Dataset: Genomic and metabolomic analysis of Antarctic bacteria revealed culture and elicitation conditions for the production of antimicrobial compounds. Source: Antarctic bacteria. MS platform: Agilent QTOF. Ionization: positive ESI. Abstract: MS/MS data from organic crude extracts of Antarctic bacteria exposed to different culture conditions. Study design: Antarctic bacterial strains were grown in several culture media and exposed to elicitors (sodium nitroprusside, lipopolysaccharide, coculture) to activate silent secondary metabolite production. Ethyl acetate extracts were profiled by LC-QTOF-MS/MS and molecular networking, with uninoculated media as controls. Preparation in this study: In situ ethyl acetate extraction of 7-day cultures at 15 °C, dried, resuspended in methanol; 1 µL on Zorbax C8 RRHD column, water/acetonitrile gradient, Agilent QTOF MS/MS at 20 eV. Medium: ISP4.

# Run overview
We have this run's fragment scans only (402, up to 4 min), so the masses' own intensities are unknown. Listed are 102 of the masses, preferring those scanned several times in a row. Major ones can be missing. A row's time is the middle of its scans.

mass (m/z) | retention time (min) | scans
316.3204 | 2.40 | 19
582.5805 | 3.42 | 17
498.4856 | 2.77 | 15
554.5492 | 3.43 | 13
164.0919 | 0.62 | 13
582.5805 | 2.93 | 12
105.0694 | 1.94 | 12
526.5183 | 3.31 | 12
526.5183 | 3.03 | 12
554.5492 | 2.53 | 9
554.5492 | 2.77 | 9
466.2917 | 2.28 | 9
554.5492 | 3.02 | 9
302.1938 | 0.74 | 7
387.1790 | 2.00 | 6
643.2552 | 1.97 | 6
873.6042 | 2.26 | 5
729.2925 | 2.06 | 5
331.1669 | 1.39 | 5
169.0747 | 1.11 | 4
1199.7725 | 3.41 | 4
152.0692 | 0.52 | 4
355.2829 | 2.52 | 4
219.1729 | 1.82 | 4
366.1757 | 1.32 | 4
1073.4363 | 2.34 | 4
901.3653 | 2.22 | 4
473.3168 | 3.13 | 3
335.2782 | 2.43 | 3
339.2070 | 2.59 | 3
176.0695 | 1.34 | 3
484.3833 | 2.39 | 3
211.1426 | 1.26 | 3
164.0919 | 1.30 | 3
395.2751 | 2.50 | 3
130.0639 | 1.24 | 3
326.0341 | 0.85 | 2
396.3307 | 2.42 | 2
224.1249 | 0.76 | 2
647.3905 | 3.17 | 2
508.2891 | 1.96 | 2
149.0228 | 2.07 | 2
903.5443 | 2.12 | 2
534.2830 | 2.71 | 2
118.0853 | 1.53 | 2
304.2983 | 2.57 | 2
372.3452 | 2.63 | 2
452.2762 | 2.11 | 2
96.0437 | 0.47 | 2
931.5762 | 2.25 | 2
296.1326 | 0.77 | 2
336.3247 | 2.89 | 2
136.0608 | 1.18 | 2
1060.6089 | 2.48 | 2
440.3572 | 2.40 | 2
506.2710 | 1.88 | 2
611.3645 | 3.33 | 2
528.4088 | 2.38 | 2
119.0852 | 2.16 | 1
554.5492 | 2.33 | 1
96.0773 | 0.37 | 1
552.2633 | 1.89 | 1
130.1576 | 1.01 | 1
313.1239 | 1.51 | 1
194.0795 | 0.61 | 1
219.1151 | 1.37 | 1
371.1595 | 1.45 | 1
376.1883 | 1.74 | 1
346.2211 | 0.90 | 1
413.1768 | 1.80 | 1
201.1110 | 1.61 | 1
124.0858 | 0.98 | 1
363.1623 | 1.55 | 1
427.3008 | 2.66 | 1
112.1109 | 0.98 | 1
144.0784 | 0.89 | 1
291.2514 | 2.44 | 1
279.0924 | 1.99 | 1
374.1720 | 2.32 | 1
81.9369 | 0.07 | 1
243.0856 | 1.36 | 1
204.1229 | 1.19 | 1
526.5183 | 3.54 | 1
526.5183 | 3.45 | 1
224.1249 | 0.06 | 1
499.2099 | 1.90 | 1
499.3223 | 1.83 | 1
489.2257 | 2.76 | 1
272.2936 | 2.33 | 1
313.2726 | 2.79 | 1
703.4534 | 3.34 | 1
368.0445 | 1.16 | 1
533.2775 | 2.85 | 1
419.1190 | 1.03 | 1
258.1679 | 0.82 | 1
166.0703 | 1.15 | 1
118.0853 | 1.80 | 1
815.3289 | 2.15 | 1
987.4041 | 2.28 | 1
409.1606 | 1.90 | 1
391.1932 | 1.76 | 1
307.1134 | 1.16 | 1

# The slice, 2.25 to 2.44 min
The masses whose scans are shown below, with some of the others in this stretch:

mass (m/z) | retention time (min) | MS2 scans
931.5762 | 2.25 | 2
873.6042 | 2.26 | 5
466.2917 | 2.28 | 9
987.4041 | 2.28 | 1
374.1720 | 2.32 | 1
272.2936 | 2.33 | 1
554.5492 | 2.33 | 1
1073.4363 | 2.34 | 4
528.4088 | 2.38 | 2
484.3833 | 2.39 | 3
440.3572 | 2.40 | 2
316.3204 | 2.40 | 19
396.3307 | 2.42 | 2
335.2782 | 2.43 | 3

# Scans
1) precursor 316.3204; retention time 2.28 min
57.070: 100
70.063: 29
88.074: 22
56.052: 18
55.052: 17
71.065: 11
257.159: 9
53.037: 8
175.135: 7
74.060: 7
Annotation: [M+H]+ of C19H41NO2; a weak lead is 2-[2-hydroxyethyl(pentadecyl)amino]ethanol, CCCCCCCCCCCCCCCN(CCO)CCO or something close to it. Class: Organonitrogen compounds.
Assigned peaks:
- 88.074 C4H10NO+
- 74.060 C3H8NO+
- 70.063 C4H8N+
- 57.070 C4H9+
- 53.037 C4H5+

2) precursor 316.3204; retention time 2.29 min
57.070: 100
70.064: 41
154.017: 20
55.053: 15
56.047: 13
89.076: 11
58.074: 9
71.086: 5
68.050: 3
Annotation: [M+H]+ of C19H41NO2; a weak lead is 2-[2-hydroxyethyl(pentadecyl)amino]ethanol, CCCCCCCCCCCCCCCN(CCO)CCO or something close to it.
Assigned peaks:
- 71.086 C5H11+
- 70.064 C4H8N+
- 57.070 C4H9+
- 55.053 C4H7+

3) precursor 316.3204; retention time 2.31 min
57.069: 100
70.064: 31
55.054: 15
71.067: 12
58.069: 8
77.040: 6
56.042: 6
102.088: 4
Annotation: [M+H]+ of C19H41NO2; a weak lead is 2-[2-hydroxyethyl(pentadecyl)amino]ethanol, CCCCCCCCCCCCCCCN(CCO)CCO or something close to it.
Assigned peaks:
- 70.064 C4H8N+
- 57.069 C4H9+
- 55.054 C4H7+

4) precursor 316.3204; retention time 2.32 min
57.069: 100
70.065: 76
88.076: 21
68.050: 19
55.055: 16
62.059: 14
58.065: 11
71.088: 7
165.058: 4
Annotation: [M+H]+ of C19H41NO2; a weak lead is 2-[2-hydroxyethyl(pentadecyl)amino]ethanol, CCCCCCCCCCCCCCCN(CCO)CCO or something close to it.
Assigned peaks:
- 88.076 C4H10NO+
- 70.065 C4H8N+
- 68.050 C4H6N+
- 62.059 C2H8NO+
- 58.065 C3H8N+
- 57.069 C4H9+
- 55.055 C4H7+

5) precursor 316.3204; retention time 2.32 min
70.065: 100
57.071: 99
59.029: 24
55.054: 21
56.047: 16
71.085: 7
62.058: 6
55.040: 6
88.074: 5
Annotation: [M+H]+ of C19H41NO2; a weak lead is 2-[2-hydroxyethyl(pentadecyl)amino]ethanol, CCCCCCCCCCCCCCCN(CCO)CCO or something close to it.
Assigned peaks:
- 88.074 C4H10NO+
- 71.085 C5H11+
- 70.065 C4H8N+
- 62.058 C2H8NO+
- 57.071 C4H9+
- 55.054 C4H7+

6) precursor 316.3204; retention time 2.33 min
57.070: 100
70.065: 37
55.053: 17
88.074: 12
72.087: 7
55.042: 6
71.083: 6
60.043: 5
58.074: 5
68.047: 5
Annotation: [M+H]+ of C19H41NO2; a weak lead is 2-[2-hydroxyethyl(pentadecyl)amino]ethanol, CCCCCCCCCCCCCCCN(CCO)CCO or something close to it.
Assigned peaks:
- 88.074 C4H10NO+
- 70.065 C4H8N+
- 60.043 C2H6NO+
- 57.070 C4H9+
- 55.053 C4H7+

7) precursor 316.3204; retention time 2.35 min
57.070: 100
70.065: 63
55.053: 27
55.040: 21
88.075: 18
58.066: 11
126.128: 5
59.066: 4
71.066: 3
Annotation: [M+H]+ of C19H41NO2; a weak lead is 2-[2-hydroxyethyl(pentadecyl)amino]ethanol, CCCCCCCCCCCCCCCN(CCO)CCO or something close to it. Class: Organonitrogen compounds.
Assigned peaks:
- 126.128 C8H16N+
- 88.075 C4H10NO+
- 70.065 C4H8N+
- 58.066 C3H8N+
- 57.070 C4H9+
- 55.053 C4H7+

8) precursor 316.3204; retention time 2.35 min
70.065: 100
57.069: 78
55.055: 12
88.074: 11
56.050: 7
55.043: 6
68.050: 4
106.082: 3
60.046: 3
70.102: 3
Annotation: [M+H]+ of C19H41NO2; a weak lead is 2-[2-hydroxyethyl(pentadecyl)amino]ethanol, CCCCCCCCCCCCCCCN(CCO)CCO or something close to it.
Assigned peaks:
- 88.074 C4H10NO+
- 70.065 C4H8N+
- 68.050 C4H6N+
- 57.069 C4H9+
- 56.050 C3H6N+
- 55.055 C4H7+

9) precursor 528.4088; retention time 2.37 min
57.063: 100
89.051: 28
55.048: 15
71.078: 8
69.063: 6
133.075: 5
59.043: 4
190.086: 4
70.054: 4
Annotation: Tentative composition C26H58NO9+. A better scan would help confirm this. Some main peaks are unassigned, so the spectrum may be mixed.

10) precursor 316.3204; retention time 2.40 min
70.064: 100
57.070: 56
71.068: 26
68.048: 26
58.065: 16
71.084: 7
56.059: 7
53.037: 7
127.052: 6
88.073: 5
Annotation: Tentative composition C19H42NO2+.
Assigned peaks:
- 71.084 C5H11+
- 57.070 C4H9+
- 53.037 C4H5+

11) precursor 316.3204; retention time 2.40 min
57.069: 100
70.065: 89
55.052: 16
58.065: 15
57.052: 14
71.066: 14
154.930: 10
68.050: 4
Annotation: [M+H]+ of C19H41NO2; a weak lead is 2-[2-hydroxyethyl(pentadecyl)amino]ethanol, CCCCCCCCCCCCCCCN(CCO)CCO or something close to it.
Assigned peaks:
- 70.065 C4H8N+
- 68.050 C4H6N+
- 58.065 C3H8N+
- 57.069 C4H9+

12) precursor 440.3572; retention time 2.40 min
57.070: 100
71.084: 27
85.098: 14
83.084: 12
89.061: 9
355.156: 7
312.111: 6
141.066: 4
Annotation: C22H50NO7+; most likely C22H46O7 as [M+NH4]+. No structure assigned.
Assigned peaks:
- 89.061 C4H9O2+
- 83.084 C6H11+
- 71.084 C5H11+
- 57.070 C4H9+
Candidates for C22H46O7 [M+NH4]+, with the chance of each:
- CCCCCCCCCCOCCOCCOCCOCCOCCOCCO: 50%
- other: 50%

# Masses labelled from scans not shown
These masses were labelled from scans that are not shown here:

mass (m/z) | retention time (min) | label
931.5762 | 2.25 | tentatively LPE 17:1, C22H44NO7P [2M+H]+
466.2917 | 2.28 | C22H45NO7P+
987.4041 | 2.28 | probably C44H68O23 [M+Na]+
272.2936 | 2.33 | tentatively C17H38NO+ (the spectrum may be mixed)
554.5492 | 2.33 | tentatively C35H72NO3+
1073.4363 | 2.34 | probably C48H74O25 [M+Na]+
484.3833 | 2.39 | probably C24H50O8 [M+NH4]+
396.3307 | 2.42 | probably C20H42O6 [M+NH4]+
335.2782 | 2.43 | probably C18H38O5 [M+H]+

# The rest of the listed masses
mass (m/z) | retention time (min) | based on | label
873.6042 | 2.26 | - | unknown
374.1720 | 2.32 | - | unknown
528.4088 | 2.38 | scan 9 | tentatively C26H58NO9+ (the spectrum may be mixed)
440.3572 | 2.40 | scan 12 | probably C22H46O7 [M+NH4]+
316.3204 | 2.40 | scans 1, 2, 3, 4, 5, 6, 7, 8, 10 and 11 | tentatively 2-[2-hydroxyethyl(pentadecyl)amino]ethanol or an isomer, C19H41NO2 [M+H]+, usually a lab contaminant